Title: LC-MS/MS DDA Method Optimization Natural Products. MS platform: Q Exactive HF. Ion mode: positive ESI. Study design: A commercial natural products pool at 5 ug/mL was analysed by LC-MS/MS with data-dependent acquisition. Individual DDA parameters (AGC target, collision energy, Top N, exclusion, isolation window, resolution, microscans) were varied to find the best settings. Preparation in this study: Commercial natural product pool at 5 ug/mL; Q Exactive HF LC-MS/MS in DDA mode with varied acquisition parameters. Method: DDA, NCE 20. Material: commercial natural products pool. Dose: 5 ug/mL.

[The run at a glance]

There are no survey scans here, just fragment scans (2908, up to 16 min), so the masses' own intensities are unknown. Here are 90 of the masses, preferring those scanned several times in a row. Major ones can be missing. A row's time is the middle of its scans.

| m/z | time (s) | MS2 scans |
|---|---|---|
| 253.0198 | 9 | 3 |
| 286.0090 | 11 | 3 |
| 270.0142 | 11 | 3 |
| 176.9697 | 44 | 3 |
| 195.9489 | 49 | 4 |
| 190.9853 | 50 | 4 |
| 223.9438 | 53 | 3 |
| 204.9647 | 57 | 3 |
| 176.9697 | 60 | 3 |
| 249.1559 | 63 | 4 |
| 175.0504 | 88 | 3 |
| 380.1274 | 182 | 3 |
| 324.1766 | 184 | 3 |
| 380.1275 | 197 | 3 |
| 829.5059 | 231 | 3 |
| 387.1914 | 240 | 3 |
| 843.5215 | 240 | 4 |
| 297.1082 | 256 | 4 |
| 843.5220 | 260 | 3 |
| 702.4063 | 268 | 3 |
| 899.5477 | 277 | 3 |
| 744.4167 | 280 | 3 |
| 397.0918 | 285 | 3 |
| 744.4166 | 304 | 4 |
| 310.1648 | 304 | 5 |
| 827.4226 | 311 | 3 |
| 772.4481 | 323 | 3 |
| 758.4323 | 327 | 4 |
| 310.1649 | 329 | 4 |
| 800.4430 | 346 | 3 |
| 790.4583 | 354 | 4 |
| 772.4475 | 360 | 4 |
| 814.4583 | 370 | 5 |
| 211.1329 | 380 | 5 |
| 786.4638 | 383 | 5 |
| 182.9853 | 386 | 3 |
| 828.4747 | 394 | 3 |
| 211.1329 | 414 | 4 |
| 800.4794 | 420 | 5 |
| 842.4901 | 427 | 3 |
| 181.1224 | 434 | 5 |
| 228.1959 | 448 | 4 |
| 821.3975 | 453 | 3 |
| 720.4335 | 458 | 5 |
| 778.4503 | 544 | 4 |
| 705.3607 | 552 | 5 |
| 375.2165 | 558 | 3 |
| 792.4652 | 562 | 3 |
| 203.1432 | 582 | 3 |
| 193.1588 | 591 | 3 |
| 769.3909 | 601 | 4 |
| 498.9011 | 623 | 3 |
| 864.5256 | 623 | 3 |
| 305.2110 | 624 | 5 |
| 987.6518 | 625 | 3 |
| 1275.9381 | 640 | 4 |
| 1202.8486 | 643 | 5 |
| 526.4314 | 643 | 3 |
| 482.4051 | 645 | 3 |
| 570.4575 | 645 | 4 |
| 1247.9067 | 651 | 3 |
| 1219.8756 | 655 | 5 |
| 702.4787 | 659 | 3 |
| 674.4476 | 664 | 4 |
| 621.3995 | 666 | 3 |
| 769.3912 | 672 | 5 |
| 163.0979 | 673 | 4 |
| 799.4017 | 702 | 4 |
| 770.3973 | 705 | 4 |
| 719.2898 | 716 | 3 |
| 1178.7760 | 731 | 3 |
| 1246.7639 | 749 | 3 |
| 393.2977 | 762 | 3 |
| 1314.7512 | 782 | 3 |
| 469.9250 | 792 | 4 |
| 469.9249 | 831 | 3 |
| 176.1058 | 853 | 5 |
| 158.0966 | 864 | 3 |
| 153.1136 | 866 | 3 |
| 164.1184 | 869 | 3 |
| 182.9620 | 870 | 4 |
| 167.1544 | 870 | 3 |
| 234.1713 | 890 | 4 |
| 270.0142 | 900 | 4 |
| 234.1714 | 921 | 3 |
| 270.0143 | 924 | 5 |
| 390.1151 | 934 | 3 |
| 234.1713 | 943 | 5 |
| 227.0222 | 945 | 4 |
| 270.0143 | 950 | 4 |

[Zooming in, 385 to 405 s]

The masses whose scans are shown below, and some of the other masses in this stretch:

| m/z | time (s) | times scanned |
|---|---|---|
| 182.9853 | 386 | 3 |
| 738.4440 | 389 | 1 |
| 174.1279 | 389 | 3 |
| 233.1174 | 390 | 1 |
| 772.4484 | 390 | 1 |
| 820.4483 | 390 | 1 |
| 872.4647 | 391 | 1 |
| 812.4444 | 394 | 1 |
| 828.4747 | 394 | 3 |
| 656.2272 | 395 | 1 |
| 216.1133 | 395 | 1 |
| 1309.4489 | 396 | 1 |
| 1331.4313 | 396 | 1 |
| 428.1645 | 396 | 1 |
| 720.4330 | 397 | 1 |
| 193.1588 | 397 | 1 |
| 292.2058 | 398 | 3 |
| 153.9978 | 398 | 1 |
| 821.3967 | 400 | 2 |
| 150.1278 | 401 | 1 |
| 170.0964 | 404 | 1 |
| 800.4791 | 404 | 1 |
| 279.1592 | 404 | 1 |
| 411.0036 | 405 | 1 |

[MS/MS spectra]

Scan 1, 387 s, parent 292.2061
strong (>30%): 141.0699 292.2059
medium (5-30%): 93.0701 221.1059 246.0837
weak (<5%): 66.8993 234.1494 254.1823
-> Ion formula C21H26N+; adduct and structure open. Likely class: Naphthalenes.
Peak formulas, by exact mass: 93.0701 C7H9+ | 141.0699 C11H9+ | 292.2059 C21H26N+ precursor

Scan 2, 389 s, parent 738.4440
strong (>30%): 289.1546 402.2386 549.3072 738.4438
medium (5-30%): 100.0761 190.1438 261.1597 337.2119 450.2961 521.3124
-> Tentatively CC(C)CC(NC(=O)C(CCc1ccccc1)NC(=O)CN1CCOCC1)C(=O)NC(Cc1ccccc1)C(=O)NC(CC(C)C)C(=O)C(C)(O)CO or a related isomer (C40H59N5O8, [M+H]+). Likely class: Carboxylic acids and derivatives.
Peak formulas, by exact mass: 100.0761 C5H10NO+ | 190.1438 C9H20NO3+ | 261.1597 C15H21N2O2+ | 289.1546 C16H21N2O3+ | 337.2119 C18H29N2O4+ | 402.2386 C22H32N3O4+ | 450.2961 C24H40N3O5+ | 549.3072 C31H41N4O5+ | 738.4438 C40H60N5O8+ precursor
Ranked candidates for C40H59N5O8 [M+H]+: CC(C)CC(NC(=O)C(CCc1ccccc1)NC(=O)CN1CCOCC1)C(=O)NC(Cc1ccccc1)C(=O)NC(CC(C)C)C(=O)C(C)(O)CO 0.39 | CC(C)CC(NC(=O)C(CCc1ccccc1)NC(=O)CN1CCOCC1)C(=O)NC(Cc1ccccc1)C(=O)NC(CC(C)C)C(O)C1(CO)CO1 (in silico) 0.03 | not listed 0.58

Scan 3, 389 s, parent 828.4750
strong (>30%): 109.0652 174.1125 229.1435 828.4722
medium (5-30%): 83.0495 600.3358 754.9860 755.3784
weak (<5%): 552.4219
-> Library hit: josamycin; C42H69NO15; [M+H]+; COC1C(OC(C)=O)CC(=O)OC(C)CC=CC=CC(O)C(C)CC(CC=O)C1OC1OC(C)C(OC2CC(C)(O)C(OC(=O)CC(C)C)C(C)O2)C(N(C)C)C1O. Regioisomers cannot be ruled out by MS2. Belongs to Organooxygen compounds.
Peak formulas, by exact mass: 83.0495 C5H7O+ | 109.0652 C7H9O+ | 174.1125 C8H16NO3+ | 229.1435 C12H21O4+ | 828.4722 C42H70NO15+ precursor

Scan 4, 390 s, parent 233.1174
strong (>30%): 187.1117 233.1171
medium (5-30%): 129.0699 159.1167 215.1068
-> Ion formula C14H17O3+; adduct and structure open.
Peak formulas, by exact mass: 129.0699 C10H9+ | 159.1167 C12H15+ (C2H2O3 lost) | 187.1117 C13H15O+ (CH2O2 lost) | 215.1068 C14H15O2+ (H2O lost) | 233.1171 C14H17O3+ precursor
Ranked candidates: fraxinellone, CC1=C2C(=O)OC(c3ccoc3)C2(C)CCC1 as [M+H]+ 0.12 | orobanchol ABC-rings, CC1(C)CCCC2=C1C1OC(=O)C(=CO)C1C2O as [M+H-H2O]+ 0.05 | not listed 0.83

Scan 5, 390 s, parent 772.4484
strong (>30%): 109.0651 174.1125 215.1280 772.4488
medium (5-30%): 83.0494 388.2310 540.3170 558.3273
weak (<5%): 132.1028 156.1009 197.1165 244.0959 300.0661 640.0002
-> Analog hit: Turimycin H-5 | COC1C(O)CC(=O)OC(C)CC=CC=CC(O)C(C)CC(CC=O)C1OC1OC(C)C(OC2CC(C)(O)C(OC(=O)CC(C)C)C(C)O2)C(N(C)C)C1O | [M+H]+ | delta -14.0157 | -CH2. (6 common, 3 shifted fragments) That gives C39H65NO14 ([M+H]+). Most simply one CH2 fewer (demethylated form or lower homolog), position undetermined.
Peak formulas, by exact mass: 83.0494 C5H7O+ | 109.0651 C7H9O+ | 174.1125 C8H16NO3+ | 197.1165 C11H17O3+ | 215.1280 C11H19O4+ | 540.3170 C28H46NO9+ | 558.3273 C28H48NO10+ | 772.4488 C39H66NO14+ precursor

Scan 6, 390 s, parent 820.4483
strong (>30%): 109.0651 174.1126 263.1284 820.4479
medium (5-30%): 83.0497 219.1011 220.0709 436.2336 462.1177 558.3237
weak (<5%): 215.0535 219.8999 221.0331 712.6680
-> Likely formula C43H65NO14 ([M+H]+, ion C43H66NO14+). Likely class: Organooxygen compounds. A better scan would help confirm this.
Peak formulas, by exact mass: 83.0497 C5H7O+ | 109.0651 C7H9O+ | 174.1126 C8H16NO3+ | 219.1011 C13H15O3+ | 263.1284 C15H19O4+ | 436.2336 C23H34NO7+ | 820.4479 C43H66NO14+ precursor
Ranked candidates for C43H65NO14 [M+H]+: COC1C(O)CC(=O)OC(C)CC=CC=CC(O)C(C)CC(CC=O)C1OC1OC(C)C(OC2CC(C)(O)C(OC(=O)Cc3ccccc3)C(C)O2)C(N(C)C)C1O (in silico) 0.16 | not listed 0.84

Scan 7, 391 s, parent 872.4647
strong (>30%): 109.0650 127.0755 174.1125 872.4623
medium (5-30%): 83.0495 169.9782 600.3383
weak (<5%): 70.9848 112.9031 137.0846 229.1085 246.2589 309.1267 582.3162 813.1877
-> Tentatively CCC(=O)OC1C=CC2OC2CC(C)OC(=O)CC(OC(C)=O)C(OC)C(OC2OC(C)C(OC3CC(C)(O)C(OC(=O)CC)C(C)O3)C(N(C)C)C2O)C(CC=O)CC1C or a related isomer (C43H69NO17, [M+H]+). Likely class: Carboxylic acids and derivatives.
Peak formulas, by exact mass: 83.0495 C5H7O+ | 109.0650 C7H9O+ | 127.0755 C7H11O2+ | 174.1125 C8H16NO3+ | 600.3383 C30H50NO11+ | 872.4623 C43H70NO17+ precursor
Ranked candidates for C43H69NO17 [M+H]+: CCC(=O)OC1C=CC2OC2CC(C)OC(=O)CC(OC(C)=O)C(OC)C(OC2OC(C)C(OC3CC(C)(O)C(OC(=O)CC)C(C)O3)C(N(C)C)C2O)C(CC=O)CC1C 0.21 | CCC(=O)OC1C=CC2OC2CC(C)OC(=O)CC(OC(=O)CC)C(OC)C(OC2OC(C)C(OC3CC(C)(O)C(OC(C)=O)C(C)O3)C(N(C)C)C2O)C(CC=O)CC1C 0.09 | not listed 0.70

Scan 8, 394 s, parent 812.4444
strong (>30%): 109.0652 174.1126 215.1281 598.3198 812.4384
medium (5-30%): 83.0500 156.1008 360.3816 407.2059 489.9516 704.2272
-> Tentatively Midecamycin A3, CCC(=O)OC1CC(=O)OC(C)CC=CC=CC(=O)C(C)CC(CC=O)C(OC2OC(C)C(OC3CC(C)(O)C(OC(=O)CC)C(C)O3)C(N(C)C)C2O)C1OC or a related isomer (C41H65NO15, [M+H]+).
Peak formulas, by exact mass: 83.0500 C5H7O+ | 109.0652 C7H9O+ | 174.1126 C8H16NO3+ | 215.1281 C11H19O4+ | 407.2059 C22H31O7+ | 812.4384 C41H66NO15+ precursor

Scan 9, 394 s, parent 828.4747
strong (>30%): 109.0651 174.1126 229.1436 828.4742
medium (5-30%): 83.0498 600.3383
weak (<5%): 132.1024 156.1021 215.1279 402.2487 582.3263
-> C42H69NO15, seen as [M+H]+. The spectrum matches josamycin, COC1C(OC(C)=O)CC(=O)OC(C)CC=CC=CC(O)C(C)CC(CC=O)C1OC1OC(C)C(OC2CC(C)(O)C(OC(=O)CC(C)C)C(C)O2)C(N(C)C)C1O (MSI level 2). Class: Organooxygen compounds.
Peak formulas, by exact mass: 83.0498 C5H7O+ | 109.0651 C7H9O+ | 132.1024 C6H14NO2+ | 156.1021 C8H14NO2+ | 174.1126 C8H16NO3+ | 229.1436 C12H21O4+ | 402.2487 C20H36NO7+ | 582.3263 C30H48NO10+ | 600.3383 C30H50NO11+ | 828.4742 C42H70NO15+ precursor

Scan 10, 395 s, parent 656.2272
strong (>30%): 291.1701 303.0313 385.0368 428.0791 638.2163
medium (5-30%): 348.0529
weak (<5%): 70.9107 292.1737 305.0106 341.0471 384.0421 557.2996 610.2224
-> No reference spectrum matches. Candidate ion formulas, none certain: C32H38N3O10S+ 0.16. Neutral losses: H2O to 638.2163.

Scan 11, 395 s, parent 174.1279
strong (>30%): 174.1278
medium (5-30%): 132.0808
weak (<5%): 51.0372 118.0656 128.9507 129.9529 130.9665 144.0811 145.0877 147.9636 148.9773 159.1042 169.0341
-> Ion formula C12H16N+; adduct and structure open. A better scan would help confirm this.

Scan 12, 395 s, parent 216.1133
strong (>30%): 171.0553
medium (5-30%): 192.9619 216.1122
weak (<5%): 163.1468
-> Likely formula C12H13N3O ([M+H]+, ion C12H14N3O+).
Peak formulas, by exact mass: 171.0553 C10H7N2O+ (C2H7N lost) | 216.1122 C12H14N3O+ precursor

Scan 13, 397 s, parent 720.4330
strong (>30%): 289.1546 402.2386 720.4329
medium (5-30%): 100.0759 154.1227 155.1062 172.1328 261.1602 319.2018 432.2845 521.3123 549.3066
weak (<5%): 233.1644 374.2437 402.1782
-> Tentatively Carfilzomib, CC(C)CC(NC(=O)C(CCc1ccccc1)NC(=O)CN1CCOCC1)C(=O)NC(Cc1ccccc1)C(=O)NC(CC(C)C)C(=O)C1(C)CO1 or a related isomer (C40H57N5O7, [M+H]+). Likely class: Polypeptides.
Peak formulas, by exact mass: 100.0759 C5H10NO+ | 154.1227 C9H16NO+ | 155.1062 C9H15O2+ | 172.1328 C9H18NO2+ | 261.1602 C15H21N2O2+ | 289.1546 C16H21N2O3+ | 319.2018 C18H27N2O3+ | 402.2386 C22H32N3O4+ | 521.3123 C30H41N4O4+ | 549.3066 C31H41N4O5+ | 720.4329 C40H58N5O7+ precursor

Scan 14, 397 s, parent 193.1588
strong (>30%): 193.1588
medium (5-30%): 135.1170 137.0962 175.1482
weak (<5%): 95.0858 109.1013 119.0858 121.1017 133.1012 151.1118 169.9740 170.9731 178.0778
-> Likely formula C13H20O ([M+H]+, ion C13H21O+).
Peak formulas, by exact mass: 109.1013 C8H13+ (C5H8O lost) | 119.0858 C9H11+ (C4H10O lost) | 121.1017 C9H13+ (C4H8O lost) | 133.1012 C10H13+ (C3H8O lost) | 135.1170 C10H15+ (C3H6O lost) | 137.0962 C9H13O+ (C4H8 lost) | 151.1118 C10H15O+ (C3H6 lost) | 175.1482 C13H19+ (H2O lost) | 193.1588 C13H21O+ precursor
Ranked candidates for C13H20O [M+H]+: Ionone, CC(=O)C=CC1C(C)=CCCC1(C)C 0.42 | 3,5,5-trimethyl-6-(2-methylprop-1-enyl)cyclohex-3-en-1-one, CC(C)=CC1C(=O)CC(C)=CC1(C)C 0.04 | not listed 0.54

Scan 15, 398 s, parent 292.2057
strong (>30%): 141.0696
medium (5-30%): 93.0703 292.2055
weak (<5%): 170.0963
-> Putatively Terbinafine (C21H25N, [M+H]+): CN(CC=CC#CC(C)(C)C)Cc1cccc2ccccc12 Regioisomers cannot be ruled out by MS2. Class: Benzenoids / Naphthalenes.
Peak formulas, by exact mass: 93.0703 C7H9+ | 141.0696 C11H9+ | 170.0963 C12H12N+ | 292.2055 C21H26N+ precursor

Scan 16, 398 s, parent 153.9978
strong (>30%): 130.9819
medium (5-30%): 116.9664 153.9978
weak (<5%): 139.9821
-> Reads as inorganic or metal-containing ion.

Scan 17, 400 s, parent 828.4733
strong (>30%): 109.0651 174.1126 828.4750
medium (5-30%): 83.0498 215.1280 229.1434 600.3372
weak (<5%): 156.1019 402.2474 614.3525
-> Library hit: josamycin; C42H69NO15; [M+H]+; CC1CC=CC=CC(O)C(C)CC(CC=O)C(OC2OC(C)C(OC3CC(C)(O)C(OC(=O)CC(C)C)C(C)O3)C(N(C)C)C2O)C(OC)C(OC(C)=O)CC(=O)O1. (Organic oxygen compounds > Organooxygen compounds).
Peak formulas, by exact mass: 83.0498 C5H7O+ | 109.0651 C7H9O+ | 156.1019 C8H14NO2+ | 174.1126 C8H16NO3+ | 229.1434 C12H21O4+ | 600.3372 C30H50NO11+ | 828.4750 C42H70NO15+ precursor

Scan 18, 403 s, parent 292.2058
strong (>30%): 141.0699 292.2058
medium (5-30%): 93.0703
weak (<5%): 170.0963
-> [M+H]+ of Terbinafine (C21H25N); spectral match. CN(CC=CC#CC(C)(C)C)Cc1cccc2ccccc12. Compound class: Naphthalenes.
Peak formulas, by exact mass: 93.0703 C7H9+ | 141.0699 C11H9+ | 170.0963 C12H12N+ | 292.2058 C21H26N+ precursor

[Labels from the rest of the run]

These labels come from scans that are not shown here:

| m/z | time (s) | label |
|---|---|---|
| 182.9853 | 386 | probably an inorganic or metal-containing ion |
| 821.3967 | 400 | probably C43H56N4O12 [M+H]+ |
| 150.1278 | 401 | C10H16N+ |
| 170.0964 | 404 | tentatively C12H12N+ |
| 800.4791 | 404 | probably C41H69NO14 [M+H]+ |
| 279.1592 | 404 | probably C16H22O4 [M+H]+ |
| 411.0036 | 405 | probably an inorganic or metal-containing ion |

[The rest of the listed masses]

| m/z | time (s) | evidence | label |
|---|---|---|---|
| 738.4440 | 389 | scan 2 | tentatively CC(C)CC(NC(=O)C(CCc1ccccc1)NC(=O)CN1CCOCC1)C(=O)NC(Cc1ccccc1)C(=O)NC(CC(C)C)C(=O)C(C)(O)CO or an isomer, C40H59N5O8 [M+H]+ |
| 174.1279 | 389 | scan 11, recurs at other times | probably C12H16N+ (perhaps background, or a peak's tail) |
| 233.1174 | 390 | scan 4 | C14H17O3+ |
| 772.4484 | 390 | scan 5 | probably C39H65NO14 [M+H]+ |
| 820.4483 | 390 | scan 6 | probably C43H65NO14 [M+H]+ |
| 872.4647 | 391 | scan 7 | tentatively CCC(=O)OC1C=CC2OC2CC(C)OC(=O)CC(OC(C)=O)C(OC)C(OC2OC(C)C(OC3CC(C)(O)C(OC(=O)CC)C(C)O3)C(N(C)C)C2O)C(CC=O)CC1C or an isomer, C43H69NO17 [M+H]+ |
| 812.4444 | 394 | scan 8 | tentatively Midecamycin A3 or an isomer, C41H65NO15 [M+H]+ |
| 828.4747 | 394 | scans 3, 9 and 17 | putatively josamycin, C42H69NO15 [M+H]+ |
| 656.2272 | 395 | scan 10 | no label |
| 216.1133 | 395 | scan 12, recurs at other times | probably C12H13N3O [M+H]+ (perhaps background, or a peak's tail) |
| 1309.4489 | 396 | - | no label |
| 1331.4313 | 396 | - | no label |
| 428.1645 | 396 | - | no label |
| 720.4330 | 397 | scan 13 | tentatively Carfilzomib or an isomer, C40H57N5O7 [M+H]+ |
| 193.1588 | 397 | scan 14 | probably C13H20O [M+H]+ |
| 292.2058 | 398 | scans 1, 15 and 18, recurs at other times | putatively Terbinafine, C21H25N [M+H]+ (perhaps background, or a peak's tail) |
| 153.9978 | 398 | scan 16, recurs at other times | probably an inorganic or metal-containing ion (perhaps background, or a peak's tail) |